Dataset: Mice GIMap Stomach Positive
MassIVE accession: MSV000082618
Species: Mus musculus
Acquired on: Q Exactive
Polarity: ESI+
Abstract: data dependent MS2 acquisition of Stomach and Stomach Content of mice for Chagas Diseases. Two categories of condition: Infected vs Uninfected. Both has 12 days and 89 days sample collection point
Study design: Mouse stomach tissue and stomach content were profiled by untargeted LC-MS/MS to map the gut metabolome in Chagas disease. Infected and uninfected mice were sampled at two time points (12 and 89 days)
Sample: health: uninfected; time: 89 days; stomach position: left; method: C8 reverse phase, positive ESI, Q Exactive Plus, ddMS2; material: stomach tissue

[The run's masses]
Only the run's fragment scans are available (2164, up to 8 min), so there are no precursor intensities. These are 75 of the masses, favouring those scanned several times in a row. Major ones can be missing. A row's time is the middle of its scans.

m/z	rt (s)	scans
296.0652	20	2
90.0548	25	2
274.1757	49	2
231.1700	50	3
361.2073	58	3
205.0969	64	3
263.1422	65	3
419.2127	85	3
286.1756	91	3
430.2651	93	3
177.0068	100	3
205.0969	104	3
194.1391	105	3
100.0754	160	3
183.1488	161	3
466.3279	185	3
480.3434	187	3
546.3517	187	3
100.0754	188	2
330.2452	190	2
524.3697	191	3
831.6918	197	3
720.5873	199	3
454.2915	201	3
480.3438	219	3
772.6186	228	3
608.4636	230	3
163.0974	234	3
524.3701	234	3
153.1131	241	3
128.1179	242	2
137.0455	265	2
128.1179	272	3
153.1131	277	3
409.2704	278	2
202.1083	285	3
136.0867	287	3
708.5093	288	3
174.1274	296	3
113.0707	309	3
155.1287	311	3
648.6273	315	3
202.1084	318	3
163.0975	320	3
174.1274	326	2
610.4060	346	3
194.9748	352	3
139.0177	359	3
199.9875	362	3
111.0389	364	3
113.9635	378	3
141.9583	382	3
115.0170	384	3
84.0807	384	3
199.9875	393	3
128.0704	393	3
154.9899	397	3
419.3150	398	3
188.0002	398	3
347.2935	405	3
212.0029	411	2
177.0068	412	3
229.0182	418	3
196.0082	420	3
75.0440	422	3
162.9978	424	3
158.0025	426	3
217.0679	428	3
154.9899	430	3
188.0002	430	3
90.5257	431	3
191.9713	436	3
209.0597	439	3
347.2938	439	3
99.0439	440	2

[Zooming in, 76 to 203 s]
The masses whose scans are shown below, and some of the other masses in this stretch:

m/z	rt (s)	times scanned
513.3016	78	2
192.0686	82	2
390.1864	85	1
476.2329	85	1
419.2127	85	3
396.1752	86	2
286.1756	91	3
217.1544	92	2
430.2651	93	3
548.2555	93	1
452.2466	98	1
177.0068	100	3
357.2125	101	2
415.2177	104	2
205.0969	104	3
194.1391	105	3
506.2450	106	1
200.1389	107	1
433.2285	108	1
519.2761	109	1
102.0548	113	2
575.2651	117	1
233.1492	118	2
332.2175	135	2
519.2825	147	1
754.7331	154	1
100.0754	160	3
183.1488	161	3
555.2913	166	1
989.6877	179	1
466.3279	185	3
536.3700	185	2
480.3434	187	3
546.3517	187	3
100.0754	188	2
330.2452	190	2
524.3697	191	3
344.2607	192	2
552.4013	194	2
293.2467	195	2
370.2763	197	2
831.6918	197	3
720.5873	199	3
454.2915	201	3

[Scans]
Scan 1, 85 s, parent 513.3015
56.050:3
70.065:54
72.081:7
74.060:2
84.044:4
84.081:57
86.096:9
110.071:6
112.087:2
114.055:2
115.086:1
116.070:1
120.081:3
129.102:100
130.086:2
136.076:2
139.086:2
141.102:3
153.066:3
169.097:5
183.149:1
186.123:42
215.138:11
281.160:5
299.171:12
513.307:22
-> Best ion formula, uncertain: C23H41N6O7+. This ion alone may not settle the call.
Fragment ions: m/z 513.307 precursor; m/z 299.171 C13H23N4O4+; m/z 215.138 C10H19N2O3+; m/z 186.123 C8H16N3O2+; m/z 169.097 C8H13N2O2+; m/z 129.102 C6H13N2O+; m/z 110.071 C5H8N3+; m/z 86.096 C5H12N+; m/z 84.081 C5H10N+; m/z 84.044 C4H6NO+; m/z 72.081 C4H10N+; m/z 70.065 C4H8N+

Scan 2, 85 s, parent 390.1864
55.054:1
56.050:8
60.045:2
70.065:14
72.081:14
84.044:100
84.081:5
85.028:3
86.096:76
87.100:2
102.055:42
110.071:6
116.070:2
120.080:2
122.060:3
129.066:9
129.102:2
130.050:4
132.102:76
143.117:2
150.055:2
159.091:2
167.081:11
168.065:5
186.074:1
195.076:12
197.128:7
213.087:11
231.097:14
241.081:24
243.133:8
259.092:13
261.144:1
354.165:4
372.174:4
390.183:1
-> Tentatively Glu-Glu-Leu, CC(C)CC(NC(=O)C(CCC(=O)O)NC(=O)C(N)CCC(=O)O)C(=O)O or a related isomer (C16H27N3O8, [M+H]+). Likely class: Polypeptides.
Fragment ions: m/z 390.183 precursor; m/z 259.092 C10H15N2O6+; m/z 243.133 C11H19N2O4+; m/z 241.081 C10H13N2O5+; m/z 231.097 C9H15N2O5+; m/z 213.087 C9H13N2O4+; m/z 197.128 C10H17N2O2+; m/z 195.076 C9H11N2O3+; m/z 168.065 C8H10NO3+; m/z 167.081 C8H11N2O2+; m/z 132.102 C6H14NO2+; m/z 130.050 C5H8NO3+; m/z 129.066 C5H9N2O2+; m/z 110.071 C5H8N3+; m/z 102.055 C4H8NO2+; m/z 86.096 C5H12N+; m/z 84.081 C5H10N+; m/z 84.044 C4H6NO+; m/z 72.081 C4H10N+; m/z 70.065 C4H8N+; m/z 56.050 C3H6N+
Ranked candidates for C16H27N3O8 [M+H]+: Glu-Glu-Leu, CC(C)CC(NC(=O)C(CCC(=O)O)NC(=O)C(N)CCC(=O)O)C(=O)O (30%); Glu-Glu-Ile, CCC(C)C(NC(=O)C(CCC(=O)O)NC(=O)C(N)CCC(=O)O)C(=O)O (5%); other (65%)

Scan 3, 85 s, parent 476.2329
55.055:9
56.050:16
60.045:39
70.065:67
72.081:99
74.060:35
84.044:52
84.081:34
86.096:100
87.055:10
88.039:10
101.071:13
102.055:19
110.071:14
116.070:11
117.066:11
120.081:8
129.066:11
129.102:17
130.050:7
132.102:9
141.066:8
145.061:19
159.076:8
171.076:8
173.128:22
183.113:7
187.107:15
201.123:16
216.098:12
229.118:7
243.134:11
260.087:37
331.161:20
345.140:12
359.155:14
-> Likely formula C19H33N5O9 ([M+H]+, ion C19H34N5O9+). A better scan would help confirm this.
Fragment ions: m/z 359.155 C14H23N4O7+; m/z 345.140 C13H21N4O7+; m/z 331.161 C13H23N4O6+; m/z 260.087 C9H14N3O6+; m/z 243.134 C11H19N2O4+; m/z 229.118 C10H17N2O4+; m/z 216.098 C8H14N3O4+; m/z 201.123 C9H17N2O3+; m/z 187.107 C8H15N2O3+; m/z 183.113 C9H15N2O2+; m/z 173.128 C8H17N2O2+; m/z 171.076 C7H11N2O3+; m/z 159.076 C6H11N2O3+; m/z 145.061 C5H9N2O3+; m/z 141.066 C6H9N2O2+; m/z 132.102 C6H14NO2+; m/z 130.050 C5H8NO3+; m/z 129.102 C6H13N2O+; m/z 129.066 C5H9N2O2+; m/z 120.081 C8H10N+; m/z 117.066 C4H9N2O2+; m/z 116.070 C5H10NO2+; m/z 110.071 C5H8N3+; m/z 102.055 C4H8NO2+; m/z 101.071 C4H9N2O+; m/z 88.039 C3H6NO2+; m/z 87.055 C3H7N2O+; m/z 86.096 C5H12N+; m/z 84.081 C5H10N+; m/z 84.044 C4H6NO+; m/z 74.060 C3H8NO+; m/z 72.081 C4H10N+; m/z 70.065 C4H8N+; m/z 60.045 C2H6NO+; m/z 56.050 C3H6N+; m/z 55.055 C4H7+

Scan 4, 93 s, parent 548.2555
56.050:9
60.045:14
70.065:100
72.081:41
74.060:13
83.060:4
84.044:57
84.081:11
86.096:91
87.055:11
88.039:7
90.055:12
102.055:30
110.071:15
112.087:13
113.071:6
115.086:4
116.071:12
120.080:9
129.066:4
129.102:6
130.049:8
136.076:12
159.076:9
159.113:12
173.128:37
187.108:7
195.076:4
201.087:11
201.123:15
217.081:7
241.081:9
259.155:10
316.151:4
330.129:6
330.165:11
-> Fragments with one fitting formula: 173.128 C8H17N2O2+, 159.113 C7H15N2O2+, 159.076 C6H11N2O3+, 136.076 C8H10NO+, 130.049 C5H8NO3+, 129.102 C6H13N2O+, 120.080 C8H10N+, 116.071 C5H10NO2+, 113.071 C5H9N2O+, 112.087 C5H10N3+, 110.071 C5H8N3+, 102.055 C4H8NO2+, 90.055 C3H8NO2+, 88.039 C3H6NO2+, 87.055 C3H7N2O+, 86.096 C5H12N+, 84.081 C5H10N+, 84.044 C4H6NO+, 74.060 C3H8NO+, 72.081 C4H10N+, 70.065 C4H8N+, 60.045 C2H6NO+, 56.050 C3H6N+. Tentative formulas, best first: C22H38N5O11+, score 0.29.

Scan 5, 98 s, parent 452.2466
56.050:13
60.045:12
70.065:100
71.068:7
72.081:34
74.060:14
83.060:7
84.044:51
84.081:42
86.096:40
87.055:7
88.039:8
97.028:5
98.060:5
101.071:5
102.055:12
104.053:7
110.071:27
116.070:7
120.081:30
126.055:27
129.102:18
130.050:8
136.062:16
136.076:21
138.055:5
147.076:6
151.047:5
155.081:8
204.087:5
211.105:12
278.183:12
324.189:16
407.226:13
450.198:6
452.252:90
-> Losses from the precursor: CH3NO to 407.226. Fragments with one fitting formula: 155.081 C7H11N2O2+, 147.076 C5H11N2O3+, 138.055 C7H8NO2+, 136.076 C8H10NO+, 130.050 C5H8NO3+, 129.102 C6H13N2O+, 126.055 C6H8NO2+, 120.081 C8H10N+, 116.070 C5H10NO2+, 110.071 C5H8N3+, 102.055 C4H8NO2+, 101.071 C4H9N2O+, 97.028 C5H5O2+, 88.039 C3H6NO2+, 87.055 C3H7N2O+, 86.096 C5H12N+, 84.081 C5H10N+, 84.044 C4H6NO+, 83.060 C4H7N2+, 74.060 C3H8NO+, 72.081 C4H10N+, 70.065 C4H8N+, 60.045 C2H6NO+, 56.050 C3H6N+.

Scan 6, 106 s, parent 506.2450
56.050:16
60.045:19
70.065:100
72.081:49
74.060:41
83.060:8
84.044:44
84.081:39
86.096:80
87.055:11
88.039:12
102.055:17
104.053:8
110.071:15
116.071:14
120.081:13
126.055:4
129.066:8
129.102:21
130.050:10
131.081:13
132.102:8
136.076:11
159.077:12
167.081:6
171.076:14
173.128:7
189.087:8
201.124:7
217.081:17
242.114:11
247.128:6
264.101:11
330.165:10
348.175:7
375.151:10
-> Best ion formula, uncertain: C20H36N5O10+.
Fragment ions: m/z 375.151 C14H23N4O8+; m/z 348.175 C14H26N3O7+; m/z 330.165 C14H24N3O6+; m/z 264.101 C17H14NO2+; m/z 247.128 C10H19N2O5+; m/z 242.114 C10H16N3O4+; m/z 217.081 C8H13N2O5+; m/z 201.124 C9H17N2O3+; m/z 189.087 C7H13N2O4+; m/z 173.128 C8H17N2O2+; m/z 171.076 C7H11N2O3+; m/z 167.081 C8H11N2O2+; m/z 159.077 C6H11N2O3+; m/z 136.076 C8H10NO+; m/z 132.102 C6H14NO2+; m/z 131.081 C5H11N2O2+; m/z 130.050 C5H8NO3+; m/z 129.102 C6H13N2O+; m/z 129.066 C5H9N2O2+; m/z 126.055 C6H8NO2+; m/z 120.081 C8H10N+; m/z 116.071 C5H10NO2+; m/z 110.071 C5H8N3+; m/z 102.055 C4H8NO2+; m/z 88.039 C3H6NO2+; m/z 87.055 C3H7N2O+; m/z 86.096 C5H12N+; m/z 84.081 C5H10N+; m/z 84.044 C4H6NO+; m/z 83.060 C4H7N2+; m/z 74.060 C3H8NO+; m/z 72.081 C4H10N+; m/z 70.065 C4H8N+; m/z 60.045 C2H6NO+; m/z 56.050 C3H6N+

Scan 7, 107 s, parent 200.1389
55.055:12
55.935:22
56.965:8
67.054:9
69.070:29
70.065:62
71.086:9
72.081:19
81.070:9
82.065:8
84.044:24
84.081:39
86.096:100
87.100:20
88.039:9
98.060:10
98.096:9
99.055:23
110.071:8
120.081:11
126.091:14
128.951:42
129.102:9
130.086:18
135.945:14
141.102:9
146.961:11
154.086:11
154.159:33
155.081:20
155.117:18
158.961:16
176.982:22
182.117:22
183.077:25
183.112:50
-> Best ion formula, uncertain: C9H18N3O2+.
Fragment ions: m/z 183.112 C9H15N2O2+; m/z 155.117 C8H15N2O+; m/z 155.081 C7H11N2O2+; m/z 154.086 C8H12NO2+; m/z 141.102 C7H13N2O+; m/z 130.086 C6H12NO2+; m/z 129.102 C6H13N2O+; m/z 126.091 C7H12NO+; m/z 120.081 C8H10N+; m/z 110.071 C5H8N3+; m/z 99.055 C4H7N2O+; m/z 98.096 C6H12N+; m/z 98.060 C5H8NO+; m/z 88.039 C3H6NO2+; m/z 86.096 C5H12N+; m/z 84.081 C5H10N+; m/z 84.044 C4H6NO+; m/z 82.065 C5H8N+; m/z 81.070 C6H9+; m/z 72.081 C4H10N+; m/z 71.086 C5H11+; m/z 70.065 C4H8N+; m/z 69.070 C5H9+; m/z 67.054 C5H7+; m/z 55.055 C4H7+

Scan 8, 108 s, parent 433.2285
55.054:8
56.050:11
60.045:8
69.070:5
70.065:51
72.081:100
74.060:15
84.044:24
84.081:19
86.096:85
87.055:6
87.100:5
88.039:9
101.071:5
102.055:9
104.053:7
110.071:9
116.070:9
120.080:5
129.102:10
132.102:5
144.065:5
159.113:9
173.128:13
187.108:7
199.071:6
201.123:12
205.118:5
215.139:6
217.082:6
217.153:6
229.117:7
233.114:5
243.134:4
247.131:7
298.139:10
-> Likely formula C18H32N4O8 ([M+H]+, ion C18H33N4O8+). Likely class: Polypeptides.
Fragment ions: m/z 298.139 C13H20N3O5+; m/z 243.134 C11H19N2O4+; m/z 233.114 C9H17N2O5+; m/z 229.117 C10H17N2O4+; m/z 217.153 C10H21N2O3+; m/z 217.082 C8H13N2O5+; m/z 215.139 C10H19N2O3+; m/z 205.118 C8H17N2O4+; m/z 201.123 C9H17N2O3+; m/z 199.071 C8H11N2O4+; m/z 187.108 C8H15N2O3+; m/z 173.128 C8H17N2O2+; m/z 159.113 C7H15N2O2+; m/z 144.065 C6H10NO3+; m/z 132.102 C6H14NO2+; m/z 129.102 C6H13N2O+; m/z 120.080 C8H10N+; m/z 116.070 C5H10NO2+; m/z 110.071 C5H8N3+; m/z 102.055 C4H8NO2+; m/z 101.071 C4H9N2O+; m/z 88.039 C3H6NO2+; m/z 87.055 C3H7N2O+; m/z 86.096 C5H12N+; m/z 84.081 C5H10N+; m/z 84.044 C4H6NO+; m/z 74.060 C3H8NO+; m/z 72.081 C4H10N+; m/z 70.065 C4H8N+; m/z 69.070 C5H9+; m/z 60.045 C2H6NO+; m/z 56.050 C3H6N+; m/z 55.054 C4H7+

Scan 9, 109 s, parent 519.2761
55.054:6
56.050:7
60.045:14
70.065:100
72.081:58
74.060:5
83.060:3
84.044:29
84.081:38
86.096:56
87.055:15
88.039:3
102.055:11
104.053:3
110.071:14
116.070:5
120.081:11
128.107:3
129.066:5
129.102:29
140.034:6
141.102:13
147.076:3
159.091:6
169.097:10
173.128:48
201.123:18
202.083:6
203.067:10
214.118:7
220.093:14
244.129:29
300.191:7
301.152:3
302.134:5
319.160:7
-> Fragments with one fitting formula: 173.128 C8H17N2O2+, 169.097 C8H13N2O2+, 159.091 C10H11N2+, 141.102 C7H13N2O+, 140.034 C6H6NO3+, 129.102 C6H13N2O+, 129.066 C5H9N2O2+, 120.081 C8H10N+, 110.071 C5H8N3+, 102.055 C4H8NO2+, 87.055 C3H7N2O+, 86.096 C5H12N+, 84.081 C5H10N+, 84.044 C4H6NO+, 72.081 C4H10N+, 70.065 C4H8N+, 60.045 C2H6NO+, 56.050 C3H6N+, 55.054 C4H7+. Tentative formulas, best first: C21H39N6O9+, score 0.12.

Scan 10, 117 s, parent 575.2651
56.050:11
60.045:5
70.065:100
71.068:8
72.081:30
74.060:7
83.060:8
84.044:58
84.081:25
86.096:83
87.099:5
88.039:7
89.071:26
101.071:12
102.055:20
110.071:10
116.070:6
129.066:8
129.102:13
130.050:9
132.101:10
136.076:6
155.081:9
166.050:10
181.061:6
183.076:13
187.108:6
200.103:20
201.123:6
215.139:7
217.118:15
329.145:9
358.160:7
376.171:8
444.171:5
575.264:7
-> Fragments with one fitting formula: 155.081 C7H11N2O2+, 136.076 C8H10NO+, 130.050 C5H8NO3+, 129.102 C6H13N2O+, 129.066 C5H9N2O2+, 116.070 C5H10NO2+, 110.071 C5H8N3+, 102.055 C4H8NO2+, 101.071 C4H9N2O+, 89.071 C3H9N2O+, 88.039 C3H6NO2+, 86.096 C5H12N+, 84.081 C5H10N+, 84.044 C4H6NO+, 83.060 C4H7N2+, 74.060 C3H8NO+, 72.081 C4H10N+, 70.065 C4H8N+, 60.045 C2H6NO+, 56.050 C3H6N+.

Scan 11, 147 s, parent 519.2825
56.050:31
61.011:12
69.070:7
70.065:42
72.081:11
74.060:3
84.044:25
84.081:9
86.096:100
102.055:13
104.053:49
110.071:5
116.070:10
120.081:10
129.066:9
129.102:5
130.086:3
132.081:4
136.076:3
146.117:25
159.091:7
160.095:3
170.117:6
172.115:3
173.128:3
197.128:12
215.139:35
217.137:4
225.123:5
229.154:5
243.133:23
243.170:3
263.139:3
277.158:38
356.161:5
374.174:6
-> Fragments with one fitting formula: 170.117 C9H16NO2+, 159.091 C10H11N2+, 146.117 C7H16NO2+, 129.066 C5H9N2O2+, 120.081 C8H10N+, 116.070 C5H10NO2+, 102.055 C4H8NO2+, 86.096 C5H12N+, 84.081 C5H10N+, 84.044 C4H6NO+, 72.081 C4H10N+, 70.065 C4H8N+, 69.070 C5H9+, 56.050 C3H6N+.

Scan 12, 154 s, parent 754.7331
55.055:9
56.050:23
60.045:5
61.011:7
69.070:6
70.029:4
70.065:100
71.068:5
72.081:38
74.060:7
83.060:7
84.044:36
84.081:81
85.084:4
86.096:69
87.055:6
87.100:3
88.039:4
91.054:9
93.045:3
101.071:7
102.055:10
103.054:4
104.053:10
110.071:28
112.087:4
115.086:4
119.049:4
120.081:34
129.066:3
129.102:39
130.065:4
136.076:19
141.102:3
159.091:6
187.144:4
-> Fragments with one fitting formula: 159.091 C10H11N2+, 136.076 C8H10NO+, 129.102 C6H13N2O+, 120.081 C8H10N+, 110.071 C5H8N3+, 102.055 C4H8NO2+, 101.071 C4H9N2O+, 91.054 C7H7+, 87.055 C3H7N2O+, 86.096 C5H12N+, 84.081 C5H10N+, 84.044 C4H6NO+, 83.060 C4H7N2+, 74.060 C3H8NO+, 72.081 C4H10N+, 70.065 C4H8N+, 69.070 C5H9+, 60.045 C2H6NO+, 56.050 C3H6N+, 55.055 C4H7+.

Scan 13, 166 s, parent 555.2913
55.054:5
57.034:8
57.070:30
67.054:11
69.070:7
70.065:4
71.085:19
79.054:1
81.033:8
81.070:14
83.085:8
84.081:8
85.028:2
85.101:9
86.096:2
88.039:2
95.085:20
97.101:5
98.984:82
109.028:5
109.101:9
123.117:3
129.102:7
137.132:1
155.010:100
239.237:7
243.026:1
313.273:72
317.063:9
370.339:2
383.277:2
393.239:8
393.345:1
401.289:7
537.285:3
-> Likely the lipid LPI 16:0 (C25H49O12P, [M+H-H2O]+).
Fragment ions: m/z 401.289 C22H41O6+; m/z 393.239 C19H38O6P+; m/z 317.063 C9H18O10P+; m/z 313.273 C19H37O3+; m/z 239.237 C16H31O+; m/z 155.010 C3H8O5P+; m/z 109.101 C8H13+; m/z 109.028 C6H5O2+; m/z 98.984 H4O4P+; m/z 97.101 C7H13+; m/z 95.085 C7H11+; m/z 85.101 C6H13+; m/z 83.085 C6H11+; m/z 81.070 C6H9+; m/z 81.033 C5H5O+; m/z 71.085 C5H11+; m/z 69.070 C5H9+; m/z 67.054 C5H7+; m/z 57.070 C4H9+; m/z 57.034 C3H5O+; m/z 55.054 C4H7+

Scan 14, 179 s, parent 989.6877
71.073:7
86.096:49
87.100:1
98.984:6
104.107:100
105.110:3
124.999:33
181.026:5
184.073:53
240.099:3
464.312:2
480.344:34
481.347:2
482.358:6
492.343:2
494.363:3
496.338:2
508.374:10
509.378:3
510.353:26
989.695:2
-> Fragments with one fitting formula: 104.107 C5H14NO+, 86.096 C5H12N+.

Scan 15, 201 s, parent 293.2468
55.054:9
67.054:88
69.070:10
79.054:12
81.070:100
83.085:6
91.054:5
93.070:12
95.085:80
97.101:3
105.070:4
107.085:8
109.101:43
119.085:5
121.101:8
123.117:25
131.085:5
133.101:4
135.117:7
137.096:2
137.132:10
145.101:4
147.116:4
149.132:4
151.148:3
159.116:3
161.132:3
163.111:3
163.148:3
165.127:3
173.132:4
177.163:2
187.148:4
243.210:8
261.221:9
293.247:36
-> A weak lead: FA 18:3 methyl ester, C19H32O2, [M+H]+.
Fragment ions: m/z 293.247 precursor; m/z 261.221 C18H29O+; m/z 243.210 C18H27+; m/z 149.132 C11H17+; m/z 137.132 C10H17+; m/z 135.117 C10H15+; m/z 133.101 C10H13+; m/z 131.085 C10H11+; m/z 123.117 C9H15+; m/z 121.101 C9H13+; m/z 119.085 C9H11+; m/z 109.101 C8H13+; m/z 107.085 C8H11+; m/z 95.085 C7H11+; m/z 93.070 C7H9+; m/z 91.054 C7H7+; m/z 83.085 C6H11+; m/z 81.070 C6H9+; m/z 79.054 C6H7+; m/z 69.070 C5H9+; m/z 67.054 C5H7+; m/z 55.054 C4H7+

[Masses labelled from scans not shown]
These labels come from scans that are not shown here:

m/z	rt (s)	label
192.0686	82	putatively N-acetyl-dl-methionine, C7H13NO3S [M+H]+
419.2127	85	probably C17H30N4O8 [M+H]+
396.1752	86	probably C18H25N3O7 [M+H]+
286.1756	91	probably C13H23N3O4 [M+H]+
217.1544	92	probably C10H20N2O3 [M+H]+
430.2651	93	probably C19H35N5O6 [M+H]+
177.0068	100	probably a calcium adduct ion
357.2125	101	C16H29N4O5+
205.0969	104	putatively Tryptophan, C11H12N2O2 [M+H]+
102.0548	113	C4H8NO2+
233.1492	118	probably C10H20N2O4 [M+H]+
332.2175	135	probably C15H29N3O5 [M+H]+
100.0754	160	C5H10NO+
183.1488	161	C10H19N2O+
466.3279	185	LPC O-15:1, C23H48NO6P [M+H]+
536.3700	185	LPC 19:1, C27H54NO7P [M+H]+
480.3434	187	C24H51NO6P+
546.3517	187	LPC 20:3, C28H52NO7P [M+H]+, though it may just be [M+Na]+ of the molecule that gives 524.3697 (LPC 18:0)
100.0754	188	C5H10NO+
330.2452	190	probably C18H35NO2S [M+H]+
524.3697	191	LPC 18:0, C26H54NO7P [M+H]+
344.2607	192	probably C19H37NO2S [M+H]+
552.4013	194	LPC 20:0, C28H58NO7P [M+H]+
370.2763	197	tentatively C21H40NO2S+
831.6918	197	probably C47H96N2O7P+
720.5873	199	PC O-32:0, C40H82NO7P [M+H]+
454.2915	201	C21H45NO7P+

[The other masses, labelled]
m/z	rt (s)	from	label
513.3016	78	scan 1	tentatively C23H41N6O7+
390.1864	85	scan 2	tentatively Glu-Glu-Leu or an isomer, C16H27N3O8 [M+H]+
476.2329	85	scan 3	probably C19H33N5O9 [M+H]+
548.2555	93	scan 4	not assigned
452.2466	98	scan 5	not assigned
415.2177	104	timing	probably [M+H-H2O]+ of the molecule that gives 433.2285 (C18H32N4O8)
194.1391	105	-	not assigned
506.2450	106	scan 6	tentatively C20H36N5O10+
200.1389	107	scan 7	tentatively C9H18N3O2+
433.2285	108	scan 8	probably C18H32N4O8 [M+H]+
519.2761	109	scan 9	not assigned
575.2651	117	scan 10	not assigned
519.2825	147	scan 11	not assigned
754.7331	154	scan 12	not assigned
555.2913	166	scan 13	likely LPI 16:0, C25H49O12P [M+H-H2O]+
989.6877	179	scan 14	not assigned
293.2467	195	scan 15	tentatively FA 18:3 methyl ester, C19H32O2 [M+H]+

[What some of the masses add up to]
- At 108 s, 2 masses probably come from one molecule, C18H32N4O8: 433.2285 [M+H]+ and 415.2177 [M+H-H2O]+.